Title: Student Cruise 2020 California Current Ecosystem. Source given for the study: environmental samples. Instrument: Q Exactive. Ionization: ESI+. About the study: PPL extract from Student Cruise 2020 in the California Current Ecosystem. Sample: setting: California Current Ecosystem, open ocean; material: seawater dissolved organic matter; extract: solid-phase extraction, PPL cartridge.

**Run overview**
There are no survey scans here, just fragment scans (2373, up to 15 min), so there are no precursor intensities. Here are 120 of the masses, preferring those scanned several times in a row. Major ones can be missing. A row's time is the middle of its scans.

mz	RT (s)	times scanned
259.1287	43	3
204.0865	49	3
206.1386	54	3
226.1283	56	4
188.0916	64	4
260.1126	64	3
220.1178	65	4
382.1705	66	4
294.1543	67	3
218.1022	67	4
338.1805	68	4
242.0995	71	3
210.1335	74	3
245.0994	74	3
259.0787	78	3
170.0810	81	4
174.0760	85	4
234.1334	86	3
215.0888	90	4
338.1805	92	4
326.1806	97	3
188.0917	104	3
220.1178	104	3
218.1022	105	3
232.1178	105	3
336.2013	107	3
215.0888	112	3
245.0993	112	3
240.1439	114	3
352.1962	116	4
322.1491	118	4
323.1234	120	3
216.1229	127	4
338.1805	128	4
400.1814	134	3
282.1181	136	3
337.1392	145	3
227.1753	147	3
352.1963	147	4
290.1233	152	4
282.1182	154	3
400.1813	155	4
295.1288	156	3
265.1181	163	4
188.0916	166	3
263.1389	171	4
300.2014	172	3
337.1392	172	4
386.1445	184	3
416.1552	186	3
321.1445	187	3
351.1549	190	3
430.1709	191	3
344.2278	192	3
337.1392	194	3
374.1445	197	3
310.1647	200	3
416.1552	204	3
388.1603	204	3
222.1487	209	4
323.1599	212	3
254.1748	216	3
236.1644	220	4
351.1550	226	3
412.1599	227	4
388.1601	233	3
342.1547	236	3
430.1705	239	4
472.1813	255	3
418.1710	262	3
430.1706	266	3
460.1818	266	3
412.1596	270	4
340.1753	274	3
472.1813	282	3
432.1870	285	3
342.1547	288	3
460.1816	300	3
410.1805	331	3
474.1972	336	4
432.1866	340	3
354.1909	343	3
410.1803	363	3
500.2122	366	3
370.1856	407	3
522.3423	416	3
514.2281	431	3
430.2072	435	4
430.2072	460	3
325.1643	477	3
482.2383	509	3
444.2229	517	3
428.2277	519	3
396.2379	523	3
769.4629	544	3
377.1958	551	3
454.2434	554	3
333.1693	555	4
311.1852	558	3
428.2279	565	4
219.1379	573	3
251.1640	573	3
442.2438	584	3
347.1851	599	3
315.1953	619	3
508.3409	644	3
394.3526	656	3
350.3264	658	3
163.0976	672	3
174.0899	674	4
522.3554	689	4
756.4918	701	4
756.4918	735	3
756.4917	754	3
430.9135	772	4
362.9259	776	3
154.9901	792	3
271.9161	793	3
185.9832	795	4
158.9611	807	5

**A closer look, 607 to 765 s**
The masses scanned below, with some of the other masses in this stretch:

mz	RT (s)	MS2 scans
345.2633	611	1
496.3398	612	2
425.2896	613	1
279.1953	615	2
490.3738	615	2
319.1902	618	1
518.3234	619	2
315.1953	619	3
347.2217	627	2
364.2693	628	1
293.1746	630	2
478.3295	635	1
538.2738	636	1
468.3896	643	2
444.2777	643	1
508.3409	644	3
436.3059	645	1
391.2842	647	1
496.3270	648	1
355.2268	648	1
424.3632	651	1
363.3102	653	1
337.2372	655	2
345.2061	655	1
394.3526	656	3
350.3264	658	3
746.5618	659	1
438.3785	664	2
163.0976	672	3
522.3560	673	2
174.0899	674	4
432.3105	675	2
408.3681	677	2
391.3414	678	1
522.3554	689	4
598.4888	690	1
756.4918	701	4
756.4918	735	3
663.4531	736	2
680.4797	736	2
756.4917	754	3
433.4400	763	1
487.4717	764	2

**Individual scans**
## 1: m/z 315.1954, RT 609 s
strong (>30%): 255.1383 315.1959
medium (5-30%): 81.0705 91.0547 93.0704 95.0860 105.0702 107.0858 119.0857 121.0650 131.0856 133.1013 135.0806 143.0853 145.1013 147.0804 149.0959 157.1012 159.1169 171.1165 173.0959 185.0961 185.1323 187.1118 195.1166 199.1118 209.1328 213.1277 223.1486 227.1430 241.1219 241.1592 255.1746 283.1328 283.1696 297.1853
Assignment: Composition C20H27O3+; not identified further.
Assigned peaks: 315.1959 = precursor; 297.1853 = C20H25O2+ (loss of H2O); 283.1696 = C19H23O2+ (loss of CH4O); 255.1746 = C18H23O+ (loss of C2H4O2); 255.1383 = C17H19O2+ (loss of C3H8O); 241.1592 = C17H21O+ (loss of C3H6O2); 227.1430 = C16H19O+ (loss of C4H8O2); 223.1486 = C17H19+ (loss of C3H8O3); 213.1277 = C15H17O+ (loss of C5H10O2); 209.1328 = C16H17+ (loss of C4H10O3); 199.1118 = C14H15O+ (loss of C6H12O2); 195.1166 = C15H15+ (loss of C5H12O3); 187.1118 = C13H15O+ (loss of C7H12O2); 185.1323 = C14H17+ (loss of C6H10O3); 185.0961 = C13H13O+ (loss of C7H14O2); 173.0959 = C12H13O+ (loss of C8H14O2); 171.1165 = C13H15+ (loss of C7H12O3); 159.1169 = C12H15+ (loss of C8H12O3); 157.1012 = C12H13+ (loss of C8H14O3); 149.0959 = C10H13O+ (loss of C10H14O2); 147.0804 = C10H11O+ (loss of C10H16O2); 145.1013 = C11H13+ (loss of C9H14O3); 143.0853 = C11H11+ (loss of C9H16O3); 135.0806 = C9H11O+ (loss of C11H16O2); 133.1013 = C10H13+ (loss of C10H14O3); 131.0856 = C10H11+ (loss of C10H16O3); 121.0650 = C8H9O+ (loss of C12H18O2); 119.0857 = C9H11+ (loss of C11H16O3); 107.0858 = C8H11+; 105.0702 = C8H9+; 95.0860 = C7H11+; 93.0704 = C7H9+; 91.0547 = C7H7+; 81.0705 = C6H9+

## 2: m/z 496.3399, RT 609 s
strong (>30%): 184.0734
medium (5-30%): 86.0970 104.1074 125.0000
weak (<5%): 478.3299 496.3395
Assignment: [M+H]+ of LPC 16:0, C24H50NO7P (rule-based lipid annotation). The spectrum gives chain length, not branching or attachment site.
Assigned peaks: 496.3395 = precursor; 184.0734 = C5H15NO4P+; 125.0000 = C2H6O4P+; 104.1074 = C5H14NO+; 86.0970 = C5H12N+

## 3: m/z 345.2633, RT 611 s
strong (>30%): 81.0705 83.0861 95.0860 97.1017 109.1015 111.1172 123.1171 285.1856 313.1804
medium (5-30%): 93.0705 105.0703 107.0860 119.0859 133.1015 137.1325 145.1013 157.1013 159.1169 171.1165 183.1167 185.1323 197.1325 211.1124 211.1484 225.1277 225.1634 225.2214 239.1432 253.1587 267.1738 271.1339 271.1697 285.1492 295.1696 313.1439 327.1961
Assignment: Composition C19H37O5+; not identified further.
Assigned peaks: 225.2214 = C15H29O+ (loss of C4H8O4); 185.1323 = C14H17+; 183.1167 = C14H15+; 171.1165 = C13H15+; 159.1169 = C12H15+; 157.1013 = C12H13+; 145.1013 = C11H13+; 137.1325 = C10H17+; 133.1015 = C10H13+; 123.1171 = C9H15+; 119.0859 = C9H11+; 111.1172 = C8H15+; 109.1015 = C8H13+; 107.0860 = C8H11+; 105.0703 = C8H9+; 97.1017 = C7H13+; 95.0860 = C7H11+; 93.0705 = C7H9+; 83.0861 = C6H11+; 81.0705 = C6H9+

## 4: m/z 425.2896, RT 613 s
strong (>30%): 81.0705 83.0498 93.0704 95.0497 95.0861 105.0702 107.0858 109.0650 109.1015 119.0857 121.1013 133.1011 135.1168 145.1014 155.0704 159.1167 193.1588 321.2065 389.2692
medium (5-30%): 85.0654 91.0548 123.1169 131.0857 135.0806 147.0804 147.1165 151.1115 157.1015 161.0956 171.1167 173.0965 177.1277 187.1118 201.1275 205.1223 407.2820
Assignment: Composition C24H41O6+; not identified further.
Assigned peaks: 389.2692 = C24H37O4+ (loss of 2 H2O); 321.2065 = C19H29O4+ (loss of C5H12O2); 205.1223 = C13H17O2+; 201.1275 = C14H17O+; 193.1588 = C13H21O+; 187.1118 = C13H15O+; 177.1277 = C12H17O+; 173.0965 = C12H13O+; 171.1167 = C13H15+; 161.0956 = C11H13O+; 159.1167 = C12H15+; 157.1015 = C12H13+; 155.0704 = C8H11O3+; 151.1115 = C10H15O+; 147.1165 = C11H15+; 147.0804 = C10H11O+; 145.1014 = C11H13+; 135.1168 = C10H15+; 135.0806 = C9H11O+; 133.1011 = C10H13+; 131.0857 = C10H11+; 123.1169 = C9H15+; 121.1013 = C9H13+; 119.0857 = C9H11+; 109.1015 = C8H13+; 109.0650 = C7H9O+; 107.0858 = C8H11+; 105.0702 = C8H9+; 95.0861 = C7H11+; 95.0497 = C6H7O+; 93.0704 = C7H9+; 91.0548 = C7H7+; 85.0654 = C5H9O+; 83.0498 = C5H7O+; 81.0705 = C6H9+

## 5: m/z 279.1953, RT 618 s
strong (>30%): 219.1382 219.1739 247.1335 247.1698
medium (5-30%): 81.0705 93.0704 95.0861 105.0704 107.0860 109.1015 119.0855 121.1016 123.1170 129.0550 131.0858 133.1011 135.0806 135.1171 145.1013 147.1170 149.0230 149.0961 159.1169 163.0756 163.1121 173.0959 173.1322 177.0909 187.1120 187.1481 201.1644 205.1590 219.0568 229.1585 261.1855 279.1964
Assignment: Composition C17H27O3+; not identified further.
Assigned peaks: 279.1964 = precursor; 261.1855 = C17H25O2+ (loss of H2O); 247.1698 = C16H23O2+ (loss of CH4O); 229.1585 = C16H21O+; 219.1382 = C14H19O2+ (loss of C3H8O); 205.1590 = C14H21O+ (loss of C3H6O2); 201.1644 = C15H21+ (loss of C2H6O3); 187.1481 = C14H19+ (loss of C3H8O3); 177.0909 = C11H13O2+ (loss of C6H14O); 173.1322 = C13H17+ (loss of C4H10O3); 163.1121 = C11H15O+ (loss of C6H12O2); 163.0756 = C10H11O2+ (loss of C7H16O); 159.1169 = C12H15+ (loss of C5H12O3); 149.0961 = C10H13O+ (loss of C7H14O2); 147.1170 = C11H15+ (loss of C6H12O3); 145.1013 = C11H13+ (loss of C6H14O3); 135.1171 = C10H15+ (loss of C7H12O3); 135.0806 = C9H11O+ (loss of C8H16O2); 133.1011 = C10H13+ (loss of C7H14O3); 131.0858 = C10H11+ (loss of C7H16O3); 129.0550 = C6H9O3+ (loss of C11H18); 123.1170 = C9H15+ (loss of C8H12O3); 121.1016 = C9H13+ (loss of C8H14O3); 119.0855 = C9H11+ (loss of C8H16O3); 109.1015 = C8H13+ (loss of C9H14O3); 107.0860 = C8H11+ (loss of C9H16O3); 105.0704 = C8H9+ (loss of C9H18O3); 95.0861 = C7H11+ (loss of C10H16O3); 93.0704 = C7H9+ (loss of C10H18O3); 81.0705 = C6H9+ (loss of C11H18O3)

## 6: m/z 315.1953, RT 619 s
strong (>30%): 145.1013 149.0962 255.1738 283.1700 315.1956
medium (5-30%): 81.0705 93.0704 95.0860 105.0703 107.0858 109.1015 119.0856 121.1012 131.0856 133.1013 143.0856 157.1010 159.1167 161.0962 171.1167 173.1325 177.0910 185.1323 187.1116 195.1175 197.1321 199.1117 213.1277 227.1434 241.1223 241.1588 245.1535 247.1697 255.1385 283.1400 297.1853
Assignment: Composition C20H27O3+; not identified further.
Assigned peaks: 315.1956 = precursor; 297.1853 = C20H25O2+ (loss of H2O); 283.1700 = C19H23O2+ (loss of CH4O); 255.1385 = C17H19O2+ (loss of C3H8O); 247.1697 = C16H23O2+ (loss of C4H4O); 245.1535 = C16H21O2+ (loss of C4H6O); 241.1588 = C17H21O+ (loss of C3H6O2); 241.1223 = C16H17O2+ (loss of C4H10O); 227.1434 = C16H19O+ (loss of C4H8O2); 213.1277 = C15H17O+ (loss of C5H10O2); 199.1117 = C14H15O+ (loss of C6H12O2); 197.1321 = C15H17+ (loss of C5H10O3); 195.1175 = C15H15+ (loss of C5H12O3); 187.1116 = C13H15O+ (loss of C7H12O2); 185.1323 = C14H17+ (loss of C6H10O3); 177.0910 = C11H13O2+ (loss of C9H14O); 173.1325 = C13H17+ (loss of C7H10O3); 171.1167 = C13H15+ (loss of C7H12O3); 161.0962 = C11H13O+ (loss of C9H14O2); 159.1167 = C12H15+ (loss of C8H12O3); 157.1010 = C12H13+ (loss of C8H14O3); 149.0962 = C10H13O+ (loss of C10H14O2); 145.1013 = C11H13+ (loss of C9H14O3); 143.0856 = C11H11+ (loss of C9H16O3); 133.1013 = C10H13+ (loss of C10H14O3); 131.0856 = C10H11+ (loss of C10H16O3); 121.1012 = C9H13+ (loss of C11H14O3); 119.0856 = C9H11+ (loss of C11H16O3); 109.1015 = C8H13+; 107.0858 = C8H11+; 105.0703 = C8H9+; 95.0860 = C7H11+; 93.0704 = C7H9+; 81.0705 = C6H9+

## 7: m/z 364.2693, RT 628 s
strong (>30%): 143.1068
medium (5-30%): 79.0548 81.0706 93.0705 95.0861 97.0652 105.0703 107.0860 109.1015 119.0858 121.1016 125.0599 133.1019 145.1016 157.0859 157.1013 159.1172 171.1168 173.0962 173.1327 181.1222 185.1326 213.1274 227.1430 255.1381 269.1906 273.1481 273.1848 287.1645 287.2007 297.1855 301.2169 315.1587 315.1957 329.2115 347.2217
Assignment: Ion C18H38NO6+, likely [M+NH4]+ of C18H34O6; structure open.
Assigned peaks: 185.1326 = C14H17+; 181.1222 = C11H17O2+; 173.1327 = C13H17+; 173.0962 = C12H13O+; 171.1168 = C13H15+; 159.1172 = C12H15+; 157.1013 = C12H13+; 157.0859 = C8H13O3+; 145.1016 = C11H13+; 143.1068 = C8H15O2+; 133.1019 = C10H13+; 125.0599 = C7H9O2+; 121.1016 = C9H13+; 119.0858 = C9H11+; 109.1015 = C8H13+; 107.0860 = C8H11+; 105.0703 = C8H9+; 97.0652 = C6H9O+; 95.0861 = C7H11+; 93.0705 = C7H9+; 81.0706 = C6H9+; 79.0548 = C6H7+

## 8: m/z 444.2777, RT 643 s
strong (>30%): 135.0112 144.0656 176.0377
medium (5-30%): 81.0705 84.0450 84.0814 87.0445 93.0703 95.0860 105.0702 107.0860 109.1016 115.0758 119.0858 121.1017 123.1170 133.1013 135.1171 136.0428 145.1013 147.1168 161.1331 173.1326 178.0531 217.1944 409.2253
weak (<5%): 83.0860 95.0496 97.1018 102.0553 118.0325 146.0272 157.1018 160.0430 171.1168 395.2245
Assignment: Precursor ion composition C23H42NO5S+; no structure assigned.
Assigned peaks: 178.0531 = C6H12NO3S+; 176.0377 = C6H10NO3S+; 173.1326 = C13H17+; 161.1331 = C12H17+; 160.0430 = C6H10NO2S+; 157.1018 = C12H13+; 147.1168 = C11H15+; 146.0272 = C5H8NO2S+; 145.1013 = C11H13+; 144.0656 = C6H10NO3+; 136.0428 = C4H10NO2S+; 135.1171 = C10H15+; 135.0112 = C4H7O3S+; 133.1013 = C10H13+; 123.1170 = C9H15+; 121.1017 = C9H13+; 119.0858 = C9H11+; 118.0325 = C4H8NOS+; 115.0758 = C6H11O2+; 109.1016 = C8H13+; 107.0860 = C8H11+; 105.0702 = C8H9+; 102.0553 = C4H8NO2+; 97.1018 = C7H13+; 95.0860 = C7H11+; 95.0496 = C6H7O+; 93.0703 = C7H9+; 87.0445 = C4H7O2+; 84.0814 = C5H10N+; 84.0450 = C4H6NO+; 83.0860 = C6H11+; 81.0705 = C6H9+

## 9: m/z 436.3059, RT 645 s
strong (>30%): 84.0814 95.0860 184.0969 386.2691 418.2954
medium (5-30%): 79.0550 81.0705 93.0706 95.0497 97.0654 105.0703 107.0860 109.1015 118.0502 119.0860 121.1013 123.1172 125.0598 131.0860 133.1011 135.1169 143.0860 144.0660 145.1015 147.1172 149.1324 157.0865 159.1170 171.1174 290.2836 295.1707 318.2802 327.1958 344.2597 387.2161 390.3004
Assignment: Composition C25H42NO5+; not identified further.
Assigned peaks: 418.2954 = C25H40NO4+ (loss of H2O); 390.3004 = C24H40NO3+ (loss of CH2O2); 386.2691 = C24H36NO3+; 344.2597 = C22H34NO2+ (loss of C3H8O3); 318.2802 = C21H36NO+ (loss of C4H6O4); 184.0969 = C9H14NO3+; 171.1174 = C13H15+; 159.1170 = C12H15+; 157.0865 = C8H13O3+; 149.1324 = C11H17+; 147.1172 = C11H15+; 145.1015 = C11H13+; 144.0660 = C6H10NO3+; 143.0860 = C11H11+; 135.1169 = C10H15+; 133.1011 = C10H13+; 131.0860 = C10H11+; 125.0598 = C7H9O2+; 123.1172 = C9H15+; 121.1013 = C9H13+; 119.0860 = C9H11+; 118.0502 = C4H8NO3+; 109.1015 = C8H13+; 107.0860 = C8H11+; 105.0703 = C8H9+; 97.0654 = C6H9O+; 95.0860 = C7H11+; 95.0497 = C6H7O+; 93.0706 = C7H9+; 84.0814 = C5H10N+; 81.0705 = C6H9+; 79.0550 = C6H7+

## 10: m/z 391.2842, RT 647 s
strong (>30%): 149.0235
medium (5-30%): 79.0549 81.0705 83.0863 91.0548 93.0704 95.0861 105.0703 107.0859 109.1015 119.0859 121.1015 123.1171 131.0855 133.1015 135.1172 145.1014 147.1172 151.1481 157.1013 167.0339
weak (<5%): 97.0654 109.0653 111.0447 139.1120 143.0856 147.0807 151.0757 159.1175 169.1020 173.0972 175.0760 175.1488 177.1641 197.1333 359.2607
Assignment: Composition C24H39O4+; not identified further.
Assigned peaks: 197.1333 = C15H17+; 177.1641 = C13H21+; 175.0760 = C11H11O2+; 173.0972 = C12H13O+; 169.1020 = C13H13+; 167.0339 = C8H7O4+; 159.1175 = C12H15+; 157.1013 = C12H13+; 151.1481 = C11H19+; 151.0757 = C9H11O2+; 149.0235 = C8H5O3+; 147.1172 = C11H15+; 147.0807 = C10H11O+; 145.1014 = C11H13+; 143.0856 = C11H11+; 139.1120 = C9H15O+; 135.1172 = C10H15+; 133.1015 = C10H13+; 131.0855 = C10H11+; 123.1171 = C9H15+; 121.1015 = C9H13+; 119.0859 = C9H11+; 111.0447 = C6H7O2+; 109.1015 = C8H13+; 109.0653 = C7H9O+; 107.0859 = C8H11+; 105.0703 = C8H9+; 97.0654 = C6H9O+; 95.0861 = C7H11+; 93.0704 = C7H9+; 91.0548 = C7H7+; 83.0863 = C6H11+; 81.0705 = C6H9+; 79.0549 = C6H7+

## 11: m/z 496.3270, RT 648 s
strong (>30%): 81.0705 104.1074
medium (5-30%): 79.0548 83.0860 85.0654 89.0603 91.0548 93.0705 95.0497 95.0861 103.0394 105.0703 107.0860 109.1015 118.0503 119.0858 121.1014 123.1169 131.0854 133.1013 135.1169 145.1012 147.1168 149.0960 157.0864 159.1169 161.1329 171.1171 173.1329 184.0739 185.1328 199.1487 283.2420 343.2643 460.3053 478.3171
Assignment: Tentative composition C27H46NO7+.
Assigned peaks: 478.3171 = C27H44NO6+ (loss of H2O); 343.2643 = C23H35O2+ (loss of C4H11NO5); 283.2420 = C21H31+; 199.1487 = C15H19+; 185.1328 = C14H17+; 173.1329 = C13H17+; 171.1171 = C13H15+; 161.1329 = C12H17+; 159.1169 = C12H15+; 157.0864 = C8H13O3+; 149.0960 = C10H13O+; 147.1168 = C11H15+; 145.1012 = C11H13+; 135.1169 = C10H15+; 133.1013 = C10H13+; 131.0854 = C10H11+; 123.1169 = C9H15+; 121.1014 = C9H13+; 119.0858 = C9H11+; 118.0503 = C4H8NO3+; 109.1015 = C8H13+; 107.0860 = C8H11+; 105.0703 = C8H9+; 104.1074 = C5H14NO+; 103.0394 = C4H7O3+; 95.0861 = C7H11+; 95.0497 = C6H7O+; 93.0705 = C7H9+; 91.0548 = C7H7+; 85.0654 = C5H9O+; 83.0860 = C6H11+; 81.0705 = C6H9+; 79.0548 = C6H7+

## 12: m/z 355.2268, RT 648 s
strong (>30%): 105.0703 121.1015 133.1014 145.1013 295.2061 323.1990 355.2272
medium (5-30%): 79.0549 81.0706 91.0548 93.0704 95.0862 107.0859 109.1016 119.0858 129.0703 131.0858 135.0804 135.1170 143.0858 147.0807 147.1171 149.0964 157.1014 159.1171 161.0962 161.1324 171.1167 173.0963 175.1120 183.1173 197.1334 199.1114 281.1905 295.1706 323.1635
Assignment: Composition C23H31O3+; not identified further.
Assigned peaks: 355.2272 = precursor; 295.2061 = C21H27O+ (loss of C2H4O2); 295.1706 = C20H23O2+ (loss of C3H8O); 281.1905 = C20H25O+ (loss of C3H6O2); 199.1114 = C14H15O+ (loss of C9H16O2); 197.1334 = C15H17+ (loss of C8H14O3); 183.1173 = C14H15+ (loss of C9H16O3); 175.1120 = C12H15O+ (loss of C11H16O2); 173.0963 = C12H13O+ (loss of C11H18O2); 171.1167 = C13H15+ (loss of C10H16O3); 161.1324 = C12H17+ (loss of C11H14O3); 161.0962 = C11H13O+ (loss of C12H18O2); 159.1171 = C12H15+ (loss of C11H16O3); 157.1014 = C12H13+ (loss of C11H18O3); 149.0964 = C10H13O+; 147.1171 = C11H15+; 147.0807 = C10H11O+; 145.1013 = C11H13+; 143.0858 = C11H11+; 135.1170 = C10H15+; 135.0804 = C9H11O+; 133.1014 = C10H13+; 131.0858 = C10H11+; 129.0703 = C10H9+; 121.1015 = C9H13+; 119.0858 = C9H11+; 109.1016 = C8H13+; 107.0859 = C8H11+; 105.0703 = C8H9+; 95.0862 = C7H11+; 93.0704 = C7H9+; 91.0548 = C7H7+; 81.0706 = C6H9+; 79.0549 = C6H7+

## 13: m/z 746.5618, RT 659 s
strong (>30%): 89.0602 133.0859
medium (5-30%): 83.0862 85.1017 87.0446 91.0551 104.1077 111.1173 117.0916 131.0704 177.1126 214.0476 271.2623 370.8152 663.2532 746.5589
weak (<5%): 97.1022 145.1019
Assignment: Ion C37H80NO13+, likely [M+NH4]+ of C37H76O13; structure open.
Structure candidates for C37H76O13 [M+NH4]+, most likely first: CCCCCCCCCCCCCOCCOCCOCCOCCOCCOCCOCCOCCOCCOCCOCCOCCO 0.37; CC(C)CCCCCCCCCCOCCOCCOCCOCCOCCOCCOCCOCCOCCOCCOCCOCCO 0.04; none of these 0.59
Assigned peaks: 746.5589 = precursor; 177.1126 = C8H17O4+; 145.1019 = C11H13+; 133.0859 = C6H13O3+; 131.0704 = C6H11O3+; 117.0916 = C6H13O2+; 111.1173 = C8H15+; 97.1022 = C7H13+; 91.0551 = C7H7+; 89.0602 = C4H9O2+; 87.0446 = C4H7O2+; 85.1017 = C6H13+; 83.0862 = C6H11+

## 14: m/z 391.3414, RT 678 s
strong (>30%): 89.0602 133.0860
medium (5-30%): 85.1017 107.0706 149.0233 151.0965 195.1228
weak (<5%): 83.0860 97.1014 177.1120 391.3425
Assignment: Composition C22H47O5+; not identified further.
Assigned peaks: 391.3425 = precursor; 195.1228 = C8H19O5+ (loss of C14H28); 151.0965 = C6H15O4+; 107.0706 = C4H11O3+; 85.1017 = C6H13+

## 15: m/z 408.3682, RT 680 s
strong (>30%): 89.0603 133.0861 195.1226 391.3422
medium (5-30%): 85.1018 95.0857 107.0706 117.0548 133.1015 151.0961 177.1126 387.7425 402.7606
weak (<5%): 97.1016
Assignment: [M+NH4]+ of C22H46O5; a weak lead is 2-[2-[2-(2-tetradecoxyethoxy)ethoxy]ethoxy]ethanol, CCCCCCCCCCCCCCOCCOCCOCCOCCO or something close to it.
Assigned peaks: 391.3422 = C22H47O5+ (loss of NH3); 195.1226 = C8H19O5+; 151.0961 = C6H15O4+; 133.1015 = C10H13+; 117.0548 = C5H9O3+; 107.0706 = C4H11O3+; 97.1016 = C7H13+; 95.0857 = C7H11+; 85.1018 = C6H13+

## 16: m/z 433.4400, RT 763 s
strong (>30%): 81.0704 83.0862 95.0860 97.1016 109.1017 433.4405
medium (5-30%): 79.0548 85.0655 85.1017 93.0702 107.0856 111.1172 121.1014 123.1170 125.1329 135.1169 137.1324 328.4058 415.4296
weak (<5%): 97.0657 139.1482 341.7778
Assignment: Composition C30H57O+; not identified further.
Assigned peaks: 433.4405 = precursor; 139.1482 = C10H19+; 137.1324 = C10H17+; 135.1169 = C10H15+; 125.1329 = C9H17+; 123.1170 = C9H15+; 121.1014 = C9H13+; 111.1172 = C8H15+; 109.1017 = C8H13+; 107.0856 = C8H11+; 97.1016 = C7H13+; 97.0657 = C6H9O+; 95.0860 = C7H11+; 93.0702 = C7H9+; 85.1017 = C6H13+; 85.0655 = C5H9O+; 83.0862 = C6H11+; 81.0704 = C6H9+; 79.0548 = C6H7+

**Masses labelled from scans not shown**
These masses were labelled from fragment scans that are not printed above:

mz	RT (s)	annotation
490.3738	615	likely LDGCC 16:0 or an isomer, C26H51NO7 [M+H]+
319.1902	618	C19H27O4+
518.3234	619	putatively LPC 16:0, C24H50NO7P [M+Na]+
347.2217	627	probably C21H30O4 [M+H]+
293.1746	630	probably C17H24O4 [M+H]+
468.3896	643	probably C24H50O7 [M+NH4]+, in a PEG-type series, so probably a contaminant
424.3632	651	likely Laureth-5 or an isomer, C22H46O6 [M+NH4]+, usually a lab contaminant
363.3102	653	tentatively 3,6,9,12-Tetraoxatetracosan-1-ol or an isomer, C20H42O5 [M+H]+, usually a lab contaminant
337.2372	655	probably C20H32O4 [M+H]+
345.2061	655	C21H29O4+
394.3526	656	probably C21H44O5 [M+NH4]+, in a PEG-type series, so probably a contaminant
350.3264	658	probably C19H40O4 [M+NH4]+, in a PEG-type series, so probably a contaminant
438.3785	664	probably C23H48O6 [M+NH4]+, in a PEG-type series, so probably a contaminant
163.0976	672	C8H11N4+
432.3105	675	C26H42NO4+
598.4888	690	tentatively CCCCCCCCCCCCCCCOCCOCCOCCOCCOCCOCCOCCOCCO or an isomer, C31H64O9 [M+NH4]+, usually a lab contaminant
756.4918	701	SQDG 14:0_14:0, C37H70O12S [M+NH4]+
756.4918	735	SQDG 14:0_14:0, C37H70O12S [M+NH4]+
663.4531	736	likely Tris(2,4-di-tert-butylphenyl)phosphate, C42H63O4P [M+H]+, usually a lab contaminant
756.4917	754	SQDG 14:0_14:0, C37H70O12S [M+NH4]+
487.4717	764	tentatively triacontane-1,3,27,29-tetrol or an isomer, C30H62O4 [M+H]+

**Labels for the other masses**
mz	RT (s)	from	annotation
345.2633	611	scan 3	C19H37O5+
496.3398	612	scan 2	LPC 16:0, C24H50NO7P [M+H]+
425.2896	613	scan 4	C24H41O6+
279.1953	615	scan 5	C17H27O3+
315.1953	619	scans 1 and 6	C20H27O3+
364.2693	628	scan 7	probably C18H34O6 [M+NH4]+
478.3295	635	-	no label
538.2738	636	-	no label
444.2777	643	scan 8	C23H42NO5S+
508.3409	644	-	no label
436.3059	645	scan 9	C25H42NO5+
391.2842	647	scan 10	C24H39O4+
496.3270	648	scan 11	tentatively C27H46NO7+
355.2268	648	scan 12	C23H31O3+
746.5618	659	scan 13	probably C37H76O13 [M+NH4]+
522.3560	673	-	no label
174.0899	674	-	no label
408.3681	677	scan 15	tentatively 2-[2-[2-(2-tetradecoxyethoxy)ethoxy]ethoxy]ethanol or an isomer, C22H46O5 [M+NH4]+, usually a lab contaminant
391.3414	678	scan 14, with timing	probably [M+H]+ of the molecule that gives 408.3681 (C22H46O5), usually a lab contaminant
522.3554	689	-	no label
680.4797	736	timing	probably [M+NH4]+ of the molecule that gives 663.4531 (likely Tris(2,4-di-tert-butylphenyl)phosphate), usually a lab contaminant
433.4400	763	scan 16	C30H57O+

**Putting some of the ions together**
- At 677 s, 2 masses probably come from one molecule, tentatively 2-[2-[2-(2-tetradecoxyethoxy)ethoxy]ethoxy]ethanol or an isomer (C22H46O5), usually a lab contaminant: 408.3681 [M+NH4]+ and 391.3414 [M+H]+.
- At 736 s, 2 masses probably come from one molecule, likely Tris(2,4-di-tert-butylphenyl)phosphate (C42H63O4P), usually a lab contaminant: 663.4531 [M+H]+ and 680.4797 [M+NH4]+.